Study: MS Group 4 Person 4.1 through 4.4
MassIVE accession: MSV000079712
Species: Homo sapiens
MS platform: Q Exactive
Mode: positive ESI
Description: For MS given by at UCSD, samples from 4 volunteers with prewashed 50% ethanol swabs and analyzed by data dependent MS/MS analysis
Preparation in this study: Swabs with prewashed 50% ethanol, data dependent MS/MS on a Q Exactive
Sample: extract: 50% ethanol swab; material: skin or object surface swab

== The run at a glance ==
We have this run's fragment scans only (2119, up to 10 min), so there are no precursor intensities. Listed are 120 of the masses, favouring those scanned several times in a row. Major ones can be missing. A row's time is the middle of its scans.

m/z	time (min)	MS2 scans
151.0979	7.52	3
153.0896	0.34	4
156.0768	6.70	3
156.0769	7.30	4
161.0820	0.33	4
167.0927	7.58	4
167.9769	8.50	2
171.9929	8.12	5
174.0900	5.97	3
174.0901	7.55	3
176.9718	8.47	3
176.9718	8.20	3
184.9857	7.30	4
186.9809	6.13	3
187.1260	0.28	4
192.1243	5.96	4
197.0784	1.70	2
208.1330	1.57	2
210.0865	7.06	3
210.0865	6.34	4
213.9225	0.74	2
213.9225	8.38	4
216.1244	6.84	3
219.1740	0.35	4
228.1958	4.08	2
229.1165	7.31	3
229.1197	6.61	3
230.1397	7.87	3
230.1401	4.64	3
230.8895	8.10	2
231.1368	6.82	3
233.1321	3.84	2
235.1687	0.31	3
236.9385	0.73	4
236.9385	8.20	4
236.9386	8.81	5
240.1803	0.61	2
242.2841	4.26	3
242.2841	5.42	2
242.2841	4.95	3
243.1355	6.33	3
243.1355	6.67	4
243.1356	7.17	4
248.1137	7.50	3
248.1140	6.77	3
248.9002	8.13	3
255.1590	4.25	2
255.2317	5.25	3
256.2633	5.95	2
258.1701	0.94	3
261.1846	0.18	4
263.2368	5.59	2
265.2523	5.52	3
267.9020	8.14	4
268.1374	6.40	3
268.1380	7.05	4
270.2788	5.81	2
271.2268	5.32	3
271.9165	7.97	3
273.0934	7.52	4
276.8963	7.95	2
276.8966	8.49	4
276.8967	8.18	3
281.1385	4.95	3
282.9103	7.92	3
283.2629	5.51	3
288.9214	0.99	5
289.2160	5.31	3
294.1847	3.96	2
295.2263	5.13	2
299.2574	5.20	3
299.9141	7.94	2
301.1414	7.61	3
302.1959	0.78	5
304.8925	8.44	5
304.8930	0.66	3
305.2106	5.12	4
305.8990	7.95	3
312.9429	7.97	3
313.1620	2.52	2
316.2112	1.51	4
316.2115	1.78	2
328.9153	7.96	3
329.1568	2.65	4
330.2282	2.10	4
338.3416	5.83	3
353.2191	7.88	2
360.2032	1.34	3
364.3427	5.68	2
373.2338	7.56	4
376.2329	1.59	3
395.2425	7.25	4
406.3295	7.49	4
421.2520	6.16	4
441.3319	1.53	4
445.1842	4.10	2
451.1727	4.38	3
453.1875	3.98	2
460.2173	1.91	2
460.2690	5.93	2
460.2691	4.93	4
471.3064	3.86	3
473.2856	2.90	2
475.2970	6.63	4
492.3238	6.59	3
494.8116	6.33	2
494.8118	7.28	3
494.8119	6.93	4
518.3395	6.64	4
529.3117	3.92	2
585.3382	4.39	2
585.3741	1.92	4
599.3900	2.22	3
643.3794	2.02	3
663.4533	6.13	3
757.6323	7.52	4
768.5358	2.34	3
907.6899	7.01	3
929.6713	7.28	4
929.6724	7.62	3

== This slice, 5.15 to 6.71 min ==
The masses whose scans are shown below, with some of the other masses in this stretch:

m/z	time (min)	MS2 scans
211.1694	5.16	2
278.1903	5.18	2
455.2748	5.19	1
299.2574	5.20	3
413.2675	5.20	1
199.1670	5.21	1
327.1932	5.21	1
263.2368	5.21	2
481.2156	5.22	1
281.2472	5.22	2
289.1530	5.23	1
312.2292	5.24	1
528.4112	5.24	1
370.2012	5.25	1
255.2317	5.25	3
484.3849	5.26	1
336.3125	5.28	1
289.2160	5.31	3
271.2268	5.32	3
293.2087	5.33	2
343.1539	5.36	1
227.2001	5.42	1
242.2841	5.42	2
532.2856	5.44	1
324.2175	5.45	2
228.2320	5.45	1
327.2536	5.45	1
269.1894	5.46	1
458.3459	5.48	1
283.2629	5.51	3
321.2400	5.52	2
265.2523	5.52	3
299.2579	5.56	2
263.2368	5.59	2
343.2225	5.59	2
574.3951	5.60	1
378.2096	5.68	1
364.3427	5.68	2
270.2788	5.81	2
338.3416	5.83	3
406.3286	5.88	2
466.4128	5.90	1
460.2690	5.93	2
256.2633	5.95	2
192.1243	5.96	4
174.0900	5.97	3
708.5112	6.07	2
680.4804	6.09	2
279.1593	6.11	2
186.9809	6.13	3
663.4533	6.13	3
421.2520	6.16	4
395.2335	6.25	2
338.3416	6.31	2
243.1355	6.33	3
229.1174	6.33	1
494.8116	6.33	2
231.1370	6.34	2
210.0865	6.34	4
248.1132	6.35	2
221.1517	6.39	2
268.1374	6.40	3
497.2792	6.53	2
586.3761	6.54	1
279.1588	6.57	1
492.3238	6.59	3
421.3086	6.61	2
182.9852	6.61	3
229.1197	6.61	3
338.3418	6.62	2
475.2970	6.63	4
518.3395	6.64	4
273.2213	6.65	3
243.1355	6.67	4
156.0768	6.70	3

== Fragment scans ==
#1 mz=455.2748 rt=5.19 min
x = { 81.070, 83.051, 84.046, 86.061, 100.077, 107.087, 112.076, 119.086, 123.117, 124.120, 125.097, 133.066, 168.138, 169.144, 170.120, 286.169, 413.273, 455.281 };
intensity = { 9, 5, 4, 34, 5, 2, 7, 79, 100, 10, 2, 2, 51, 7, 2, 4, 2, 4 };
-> By mass alone: 123.117 C9H15+, 119.086 C9H11+, 112.076 C6H10NO+, 86.061 C4H8NO+, 81.070 C6H9+. Candidate ion formulas, none certain: C23H39N2O7+, score 0.48.

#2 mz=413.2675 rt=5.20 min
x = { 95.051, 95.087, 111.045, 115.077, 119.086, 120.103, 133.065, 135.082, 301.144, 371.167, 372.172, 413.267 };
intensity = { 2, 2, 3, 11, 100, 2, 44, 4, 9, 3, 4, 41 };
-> Likely formula C24H38O4 ([M+Na]+, ion C24H38NaO4+). A better scan would help confirm this.
Possible structures for C24H38O4 [M+Na]+ (probability): Dioctyl Phthalate, CCCCCCCCOC(=O)c1ccccc1C(=O)OCCCCCCCC, p=0.39; Diisooctyl phthalate, CC(C)CCCCCOC(=O)c1ccccc1C(=O)OCCCCCC(C)C, p=0.12; CCCCCCC(C)OC(=O)c1ccccc1C(=O)OC(C)CCCCCC, p=0.04; something else, p=0.45
Annotated peaks: 119.086 C9H11+; 133.065 C9H9O+; 413.267 C24H38NaO4+ (precursor)

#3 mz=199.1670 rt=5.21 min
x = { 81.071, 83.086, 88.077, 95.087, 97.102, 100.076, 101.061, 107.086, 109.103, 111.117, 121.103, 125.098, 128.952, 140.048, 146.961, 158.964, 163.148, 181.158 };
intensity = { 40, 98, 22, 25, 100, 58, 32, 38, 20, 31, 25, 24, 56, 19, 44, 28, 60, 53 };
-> No annotation.

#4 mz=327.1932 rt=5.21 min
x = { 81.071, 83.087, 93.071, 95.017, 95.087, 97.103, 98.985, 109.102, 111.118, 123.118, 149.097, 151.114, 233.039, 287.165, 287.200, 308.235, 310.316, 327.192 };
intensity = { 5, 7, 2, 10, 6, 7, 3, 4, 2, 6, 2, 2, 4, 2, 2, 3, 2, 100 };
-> The ion is C19H28NaO3+. This ion alone may not settle the call.

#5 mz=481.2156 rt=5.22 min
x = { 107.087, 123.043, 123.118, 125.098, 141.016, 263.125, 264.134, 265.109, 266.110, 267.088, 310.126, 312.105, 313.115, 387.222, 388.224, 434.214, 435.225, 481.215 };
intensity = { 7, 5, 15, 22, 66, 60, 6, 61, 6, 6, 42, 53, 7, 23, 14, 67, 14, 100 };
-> Tentative composition C21H34N2NaO9+.

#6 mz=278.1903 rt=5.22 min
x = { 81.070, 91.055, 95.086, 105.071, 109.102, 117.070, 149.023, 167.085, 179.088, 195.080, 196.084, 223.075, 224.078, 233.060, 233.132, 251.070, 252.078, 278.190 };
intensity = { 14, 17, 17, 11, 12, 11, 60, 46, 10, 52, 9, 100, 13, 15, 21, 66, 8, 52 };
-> The ion is C20H24N+. A better scan would help confirm this. Some main peaks are unassigned, so the spectrum may be mixed.

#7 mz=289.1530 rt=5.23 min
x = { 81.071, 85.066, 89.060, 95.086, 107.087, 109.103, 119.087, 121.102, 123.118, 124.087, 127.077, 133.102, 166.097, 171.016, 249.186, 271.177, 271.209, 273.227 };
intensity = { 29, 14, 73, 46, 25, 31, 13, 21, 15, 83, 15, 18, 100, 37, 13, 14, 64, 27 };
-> Tentative composition C12H27NaO4P+. This spectrum alone may not be enough to confirm it.

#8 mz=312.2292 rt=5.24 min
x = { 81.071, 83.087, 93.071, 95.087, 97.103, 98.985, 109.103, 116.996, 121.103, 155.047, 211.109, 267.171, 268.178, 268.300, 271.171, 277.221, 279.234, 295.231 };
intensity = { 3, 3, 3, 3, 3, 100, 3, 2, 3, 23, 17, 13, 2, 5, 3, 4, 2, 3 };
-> Tentative composition C14H35NO4P+. Likely class: Organic phosphoric acids and derivatives.
Possible structures for C14H31O4P [M+NH4]+ (probability): dibutyl hexyl phosphate, CCCCCCOP(=O)(OCCCC)OCCCC, p=0.11; butyl ethyl octyl phosphate, CCCCCCCCOP(=O)(OCC)OCCCC, p=0.04; something else, p=0.85
Annotated peaks: 98.985 H4O4P+; 155.047 C4H12O4P+ (loss of C10H23N); 211.109 C8H20O4P+ (loss of C6H15N)

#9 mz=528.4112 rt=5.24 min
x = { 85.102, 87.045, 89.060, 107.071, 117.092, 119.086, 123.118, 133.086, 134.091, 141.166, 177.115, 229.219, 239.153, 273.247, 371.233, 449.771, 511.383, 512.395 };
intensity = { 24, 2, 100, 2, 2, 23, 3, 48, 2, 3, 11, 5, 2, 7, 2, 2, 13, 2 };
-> Tentatively CCCCCCCCCCOCCOCCOCCOCCOCCOCCOCCOCCO or a related isomer (C26H54O9, [M+NH4]+).
Annotated peaks: 85.102 C6H13+; 89.060 C4H9O2+; 119.086 C9H11+; 133.086 C6H13O3+; 177.115 C11H15NO+•

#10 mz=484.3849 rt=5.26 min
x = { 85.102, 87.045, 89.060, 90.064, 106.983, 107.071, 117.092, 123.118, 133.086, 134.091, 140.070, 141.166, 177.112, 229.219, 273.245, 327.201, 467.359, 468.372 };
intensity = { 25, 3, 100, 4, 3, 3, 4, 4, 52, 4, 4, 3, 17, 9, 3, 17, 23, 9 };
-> Tentatively CCCCCCCCCCOCCOCCOCCOCCOCCOCCOCCO or a related isomer (C24H50O8, [M+NH4]+).
Annotated peaks: 85.102 C6H13+; 89.060 C4H9O2+; 123.118 C9H15+; 133.086 C6H13O3+; 177.112 C8H17O4+; 327.201 C14H31O8+ (loss of C10H23N); 467.359 C24H51O8+ (loss of NH3)

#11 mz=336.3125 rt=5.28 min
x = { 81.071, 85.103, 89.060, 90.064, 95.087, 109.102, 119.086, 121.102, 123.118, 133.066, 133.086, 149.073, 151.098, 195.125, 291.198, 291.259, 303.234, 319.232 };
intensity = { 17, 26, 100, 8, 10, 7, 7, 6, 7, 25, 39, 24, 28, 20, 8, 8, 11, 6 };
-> By mass alone: 151.098 C7H11N4+, 119.086 C9H11+, 109.102 C8H13+, 89.060 C4H9O2+. Possible markers: 89.060 (polyethylene glycol unit).

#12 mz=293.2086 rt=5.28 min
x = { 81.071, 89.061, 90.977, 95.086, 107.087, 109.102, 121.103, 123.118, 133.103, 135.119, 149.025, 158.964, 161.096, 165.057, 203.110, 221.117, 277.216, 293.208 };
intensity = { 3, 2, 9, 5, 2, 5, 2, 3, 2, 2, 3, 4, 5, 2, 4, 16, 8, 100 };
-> Tentative composition C16H30NaO3+. This ion alone may not settle the call.

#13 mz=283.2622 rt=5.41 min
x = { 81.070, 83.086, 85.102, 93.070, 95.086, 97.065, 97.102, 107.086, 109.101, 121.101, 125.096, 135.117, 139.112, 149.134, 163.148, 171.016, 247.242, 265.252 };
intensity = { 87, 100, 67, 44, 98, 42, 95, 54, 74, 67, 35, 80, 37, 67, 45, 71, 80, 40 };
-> Likely formula C18H34O2 ([M+H]+, ion C18H35O2+).
Annotated peaks: 81.070 C6H9+; 83.086 C6H11+; 85.102 C6H13+ (loss of C12H22O2); 93.070 C7H9+; 95.086 C7H11+ (loss of C11H24O2); 97.065 C6H9O+ (loss of C12H26O); 97.102 C7H13+ (loss of C11H22O2); 107.086 C8H11+; 109.101 C8H13+ (loss of C10H22O2); 121.101 C9H13+; 125.096 C8H13O+ (loss of C10H22O); 135.117 C10H15+; 139.112 C9H15O+ (loss of C9H20O)

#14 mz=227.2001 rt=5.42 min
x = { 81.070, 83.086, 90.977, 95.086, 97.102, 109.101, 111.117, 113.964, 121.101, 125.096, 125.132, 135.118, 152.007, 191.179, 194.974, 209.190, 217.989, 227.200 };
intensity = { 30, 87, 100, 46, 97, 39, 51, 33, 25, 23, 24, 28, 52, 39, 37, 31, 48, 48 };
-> Likely formula C14H26O2 ([M+H]+, ion C14H27O2+).
Annotated peaks: 81.070 C6H9+ (loss of C8H18O2); 83.086 C6H11+ (loss of C8H16O2); 95.086 C7H11+ (loss of C7H16O2); 97.102 C7H13+ (loss of C7H14O2); 109.101 C8H13+ (loss of C6H14O2); 111.117 C8H15+ (loss of C6H12O2); 121.101 C9H13+; 125.096 C8H13O+ (loss of C6H14O); 125.132 C9H17+ (loss of C5H10O2); 191.179 C14H23+ (loss of 2 H2O); 209.190 C14H25O+ (loss of H2O); 227.200 C14H27O2+ (precursor)

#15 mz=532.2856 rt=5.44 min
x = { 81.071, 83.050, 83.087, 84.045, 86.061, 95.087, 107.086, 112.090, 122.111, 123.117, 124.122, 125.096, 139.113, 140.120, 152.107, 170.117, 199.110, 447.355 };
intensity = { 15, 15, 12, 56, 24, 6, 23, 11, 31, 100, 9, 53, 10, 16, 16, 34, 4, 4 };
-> By mass alone: 125.096 C8H13O+, 123.117 C9H15+, 107.086 C8H11+, 95.087 C7H11+, 86.061 C4H8NO+, 84.045 C4H6NO+, 83.050 C5H7O+, 81.071 C6H9+. Possible markers: 84.045 (glutamate or glutamine fragment). Candidate ion formulas, none certain: C36H38NO3+, score 0.12; C22H47NO11P+, score 0.09.

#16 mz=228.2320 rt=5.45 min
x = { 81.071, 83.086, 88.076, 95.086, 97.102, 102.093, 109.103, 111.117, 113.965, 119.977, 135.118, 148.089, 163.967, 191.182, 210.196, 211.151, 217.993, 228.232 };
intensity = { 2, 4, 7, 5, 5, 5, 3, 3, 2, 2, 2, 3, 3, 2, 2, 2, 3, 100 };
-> Likely formula C14H29NO ([M+H]+, ion C14H30NO+).

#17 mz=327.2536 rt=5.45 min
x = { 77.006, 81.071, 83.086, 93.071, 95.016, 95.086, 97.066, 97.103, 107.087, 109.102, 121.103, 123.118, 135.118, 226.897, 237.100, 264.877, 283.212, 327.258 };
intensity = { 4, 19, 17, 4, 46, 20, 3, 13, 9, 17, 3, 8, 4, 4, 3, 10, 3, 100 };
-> By mass alone: 135.118 C10H15+, 109.102 C8H13+, 95.086 C7H11+, 83.086 C6H11+, 81.071 C6H9+.

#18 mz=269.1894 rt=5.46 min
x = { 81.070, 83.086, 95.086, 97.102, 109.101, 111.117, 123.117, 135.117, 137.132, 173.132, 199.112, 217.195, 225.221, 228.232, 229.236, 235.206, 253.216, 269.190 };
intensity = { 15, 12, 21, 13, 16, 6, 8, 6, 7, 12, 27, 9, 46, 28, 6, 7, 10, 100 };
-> Tentative composition C19H25O+. A better scan would help confirm this.
Annotated peaks: 81.070 C6H9+ (loss of C13H16O); 83.086 C6H11+ (loss of C13H14O); 95.086 C7H11+ (loss of C12H14O); 97.102 C7H13+ (loss of C12H12O); 109.101 C8H13+ (loss of C11H12O); 111.117 C8H15+ (loss of C11H10O); 123.117 C9H15+ (loss of C10H10O); 135.117 C10H15+ (loss of C9H10O); 137.132 C10H17+ (loss of C9H8O); 173.132 C13H17+ (loss of C6H8O); 199.112 C14H15O+ (loss of C5H10); 269.190 C19H25O+ (precursor)

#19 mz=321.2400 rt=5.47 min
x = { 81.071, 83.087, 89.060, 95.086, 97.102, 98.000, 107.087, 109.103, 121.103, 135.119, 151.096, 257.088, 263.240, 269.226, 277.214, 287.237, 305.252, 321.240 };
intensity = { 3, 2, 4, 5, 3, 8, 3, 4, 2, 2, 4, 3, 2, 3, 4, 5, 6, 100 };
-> Likely formula C18H34O3 ([M+Na]+, ion C18H34NaO3+).

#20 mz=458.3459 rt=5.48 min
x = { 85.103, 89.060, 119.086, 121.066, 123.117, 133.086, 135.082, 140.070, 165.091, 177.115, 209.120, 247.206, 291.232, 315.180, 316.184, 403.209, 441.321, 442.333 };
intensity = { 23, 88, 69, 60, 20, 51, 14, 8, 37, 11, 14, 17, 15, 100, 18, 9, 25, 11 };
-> Likely formula C25H44O6 ([M+NH4]+, ion C25H48NO6+).
Possible structures for C25H44O6 [M+NH4]+ (probability): CCCCCCC(C)(C)c1ccc(OCCOCCOCCOCCOCCO)cc1, p=0.28; CCCCCCCCCc1ccc(OCCOCCOCCOCCOCCO)cc1, p=0.14; something else, p=0.58
Annotated peaks: 119.086 C9H11+; 123.117 C9H15+; 165.091 C10H13O2+; 209.120 C15H15N+•; 247.206 C17H27O+; 315.180 C16H27O6+ (loss of C9H21N); 441.321 C25H45O6+ (loss of NH3)

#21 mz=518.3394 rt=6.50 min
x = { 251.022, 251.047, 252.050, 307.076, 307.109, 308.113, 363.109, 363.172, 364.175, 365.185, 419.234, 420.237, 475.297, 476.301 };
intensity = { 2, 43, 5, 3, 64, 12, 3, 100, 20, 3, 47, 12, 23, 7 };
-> Tentative composition C30H49NO4P+.
Annotated peaks: 251.047 C12H12O4P+; 307.109 C16H20O4P+; 363.172 C20H28O4P+ (loss of C10H21N); 419.234 C24H36O4P+ (loss of C6H13N)

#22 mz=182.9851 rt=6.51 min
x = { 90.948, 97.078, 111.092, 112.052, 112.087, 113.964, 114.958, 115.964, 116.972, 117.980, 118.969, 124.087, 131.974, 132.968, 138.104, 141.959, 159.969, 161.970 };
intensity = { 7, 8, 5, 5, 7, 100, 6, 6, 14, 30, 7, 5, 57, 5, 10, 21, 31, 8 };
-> Reads as inorganic or metal-containing ion.

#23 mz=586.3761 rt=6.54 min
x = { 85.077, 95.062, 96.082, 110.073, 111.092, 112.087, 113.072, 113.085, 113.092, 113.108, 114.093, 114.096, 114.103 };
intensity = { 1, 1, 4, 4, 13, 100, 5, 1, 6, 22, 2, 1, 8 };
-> By mass alone: 114.103 C5H12N3+, 113.108 C6H13N2+, 112.087 C5H10N3+, 111.092 C6H11N2+.

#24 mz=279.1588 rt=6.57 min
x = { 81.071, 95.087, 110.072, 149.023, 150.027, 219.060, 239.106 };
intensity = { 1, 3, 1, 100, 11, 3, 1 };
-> Tentatively Dibutyl phthalate, CCCCOC(=O)c1ccccc1C(=O)OCCCC or a related isomer (C16H22O4, [M+H]+). Likely class: Benzene and substituted derivatives.
Annotated peaks: 149.023 C8H5O3+ (loss of C8H18O)

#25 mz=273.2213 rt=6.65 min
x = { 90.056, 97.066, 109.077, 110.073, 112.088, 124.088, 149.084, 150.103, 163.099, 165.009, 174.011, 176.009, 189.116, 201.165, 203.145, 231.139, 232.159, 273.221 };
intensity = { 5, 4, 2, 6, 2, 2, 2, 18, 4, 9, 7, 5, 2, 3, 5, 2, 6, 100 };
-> Tentative composition C19H29O+. A better scan would help confirm this.

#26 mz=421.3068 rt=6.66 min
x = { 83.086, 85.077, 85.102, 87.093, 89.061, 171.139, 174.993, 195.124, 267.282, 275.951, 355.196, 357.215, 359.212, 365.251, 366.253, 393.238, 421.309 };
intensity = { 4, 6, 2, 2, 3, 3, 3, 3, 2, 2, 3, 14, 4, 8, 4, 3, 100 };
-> By mass alone: 171.139 C10H19O2+, 89.061 C4H9O2+. Possible markers: 89.061 (polyethylene glycol unit).

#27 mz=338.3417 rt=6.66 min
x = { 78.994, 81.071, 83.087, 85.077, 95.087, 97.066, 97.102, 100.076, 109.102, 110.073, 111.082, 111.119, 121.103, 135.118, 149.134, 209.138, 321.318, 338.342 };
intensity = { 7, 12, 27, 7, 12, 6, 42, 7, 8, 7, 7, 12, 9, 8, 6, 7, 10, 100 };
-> A weak lead: FA 22:1 amide, C22H43NO, [M+H]+.
Annotated peaks: 81.071 C6H9+; 83.087 C6H11+; 95.087 C7H11+; 97.066 C6H9O+; 97.102 C7H13+; 100.076 C5H10NO+; 109.102 C8H13+; 111.082 C7H11O+; 135.118 C10H15+; 149.134 C11H17+; 338.342 C22H44NO+ (precursor)

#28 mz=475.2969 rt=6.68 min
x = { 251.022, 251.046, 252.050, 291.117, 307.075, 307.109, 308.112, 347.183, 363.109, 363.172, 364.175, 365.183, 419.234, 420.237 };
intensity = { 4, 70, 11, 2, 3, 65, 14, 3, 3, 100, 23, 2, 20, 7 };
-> Likely formula C28H43O4P ([M+H]+, ion C28H44O4P+).

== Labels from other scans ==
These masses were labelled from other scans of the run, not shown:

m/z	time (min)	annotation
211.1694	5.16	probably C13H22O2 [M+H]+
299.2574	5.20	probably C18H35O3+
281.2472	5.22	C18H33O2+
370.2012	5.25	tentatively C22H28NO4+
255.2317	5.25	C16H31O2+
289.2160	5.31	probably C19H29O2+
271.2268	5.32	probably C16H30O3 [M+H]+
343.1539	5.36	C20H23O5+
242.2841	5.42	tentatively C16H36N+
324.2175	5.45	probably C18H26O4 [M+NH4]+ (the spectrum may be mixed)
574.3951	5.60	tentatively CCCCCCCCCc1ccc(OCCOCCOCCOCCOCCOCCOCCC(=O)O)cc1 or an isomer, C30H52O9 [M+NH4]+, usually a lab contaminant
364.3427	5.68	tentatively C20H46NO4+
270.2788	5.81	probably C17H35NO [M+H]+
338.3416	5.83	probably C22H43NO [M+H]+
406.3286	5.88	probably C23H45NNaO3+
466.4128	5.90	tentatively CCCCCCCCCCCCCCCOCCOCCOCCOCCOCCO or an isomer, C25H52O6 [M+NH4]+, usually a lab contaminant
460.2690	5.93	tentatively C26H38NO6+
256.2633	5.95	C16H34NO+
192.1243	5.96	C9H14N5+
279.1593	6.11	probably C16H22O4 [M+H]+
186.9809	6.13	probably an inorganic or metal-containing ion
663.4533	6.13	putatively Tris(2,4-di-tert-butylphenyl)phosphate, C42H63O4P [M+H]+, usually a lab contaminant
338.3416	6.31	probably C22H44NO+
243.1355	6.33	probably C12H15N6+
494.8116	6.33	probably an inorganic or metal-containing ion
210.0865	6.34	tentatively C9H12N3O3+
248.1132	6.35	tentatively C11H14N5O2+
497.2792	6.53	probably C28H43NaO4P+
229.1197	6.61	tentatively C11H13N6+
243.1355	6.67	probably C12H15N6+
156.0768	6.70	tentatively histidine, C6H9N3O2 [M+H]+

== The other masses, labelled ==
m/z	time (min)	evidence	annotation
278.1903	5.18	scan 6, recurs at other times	probably C20H24N+ (the spectrum may be mixed) (perhaps background, or a peak's tail)
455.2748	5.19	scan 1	not assigned
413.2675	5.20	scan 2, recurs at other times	probably C24H38O4 [M+Na]+ (perhaps background, or a peak's tail)
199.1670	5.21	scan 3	not assigned
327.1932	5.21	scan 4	probably C19H28NaO3+
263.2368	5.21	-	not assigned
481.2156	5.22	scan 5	tentatively C21H34N2NaO9+
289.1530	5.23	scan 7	tentatively C12H27NaO4P+
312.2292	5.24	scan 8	tentatively C14H35NO4P+
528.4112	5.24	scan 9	tentatively CCCCCCCCCCOCCOCCOCCOCCOCCOCCOCCOCCO or an isomer, C26H54O9 [M+NH4]+, usually a lab contaminant
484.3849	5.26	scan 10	tentatively CCCCCCCCCCOCCOCCOCCOCCOCCOCCOCCO or an isomer, C24H50O8 [M+NH4]+, usually a lab contaminant
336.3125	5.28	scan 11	not assigned
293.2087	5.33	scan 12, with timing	probably [M+Na]+ of the molecule that gives 271.2268 (C16H30O3)
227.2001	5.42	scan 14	probably C14H26O2 [M+H]+
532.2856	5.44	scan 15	not assigned
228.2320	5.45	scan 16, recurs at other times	probably C14H29NO [M+H]+ (perhaps background, or a peak's tail)
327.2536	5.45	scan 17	not assigned
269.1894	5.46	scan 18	tentatively C19H25O+
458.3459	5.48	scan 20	probably C25H44O6 [M+NH4]+
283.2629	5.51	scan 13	probably C18H34O2 [M+H]+
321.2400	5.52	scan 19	probably C18H34O3 [M+Na]+
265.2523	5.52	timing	probably [M+H-H2O]+ of the molecule that gives 283.2629 (C18H34O2)
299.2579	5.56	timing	probably [M+H]+ of the molecule that gives 321.2400 (C18H34O3)
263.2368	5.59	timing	probably [M+H-2H2O]+ of the molecule that gives 321.2400 (C18H34O3)
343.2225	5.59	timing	probably [M+2Na-H]+ of the molecule that gives 321.2400 (C18H34O3)
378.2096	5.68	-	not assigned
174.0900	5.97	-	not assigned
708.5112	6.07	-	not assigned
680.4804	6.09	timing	probably [M+NH4]+ of the molecule that gives 663.4533 (putatively Tris(2,4-di-tert-butylphenyl)phosphate), usually a lab contaminant
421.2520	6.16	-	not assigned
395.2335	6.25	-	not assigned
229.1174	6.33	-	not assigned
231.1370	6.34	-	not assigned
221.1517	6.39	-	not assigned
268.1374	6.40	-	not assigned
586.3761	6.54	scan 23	not assigned
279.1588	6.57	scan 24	tentatively Dibutyl phthalate or an isomer, C16H22O4 [M+H]+, usually a lab contaminant
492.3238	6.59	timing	probably [M+NH4]+ of the molecule that gives 475.2970 (C28H43O4P)
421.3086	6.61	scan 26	not assigned
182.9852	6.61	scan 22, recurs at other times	probably an inorganic or metal-containing ion (perhaps background, or a peak's tail)
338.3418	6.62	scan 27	tentatively FA 22:1 amide, C22H43NO [M+H]+, usually a lab contaminant
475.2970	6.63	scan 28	probably C28H43O4P [M+H]+
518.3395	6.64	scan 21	tentatively C30H49NO4P+
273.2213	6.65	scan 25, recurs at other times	tentatively C19H29O+ (perhaps background, or a peak's tail)

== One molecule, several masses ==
- At 5.32 min, 2 masses probably come from one molecule, C16H30O3: 271.2268 [M+H]+ and 293.2087 [M+Na]+.
- At 5.51 min, 2 masses probably come from one molecule, C18H34O2: 283.2629 [M+H]+ and 265.2523 [M+H-H2O]+.
- At 5.52 min, 4 masses probably come from one molecule, C18H34O3: 321.2400 [M+Na]+, 299.2579 [M+H]+, 263.2368 [M+H-2H2O]+ and 343.2225 [M+2Na-H]+.
- At 6.13 min, 2 masses probably come from one molecule, putatively Tris(2,4-di-tert-butylphenyl)phosphate (C42H63O4P), usually a lab contaminant: 663.4533 [M+H]+ and 680.4804 [M+NH4]+.
- At 6.63 min, 2 masses probably come from one molecule, C28H43O4P: 475.2970 [M+H]+ and 492.3238 [M+NH4]+.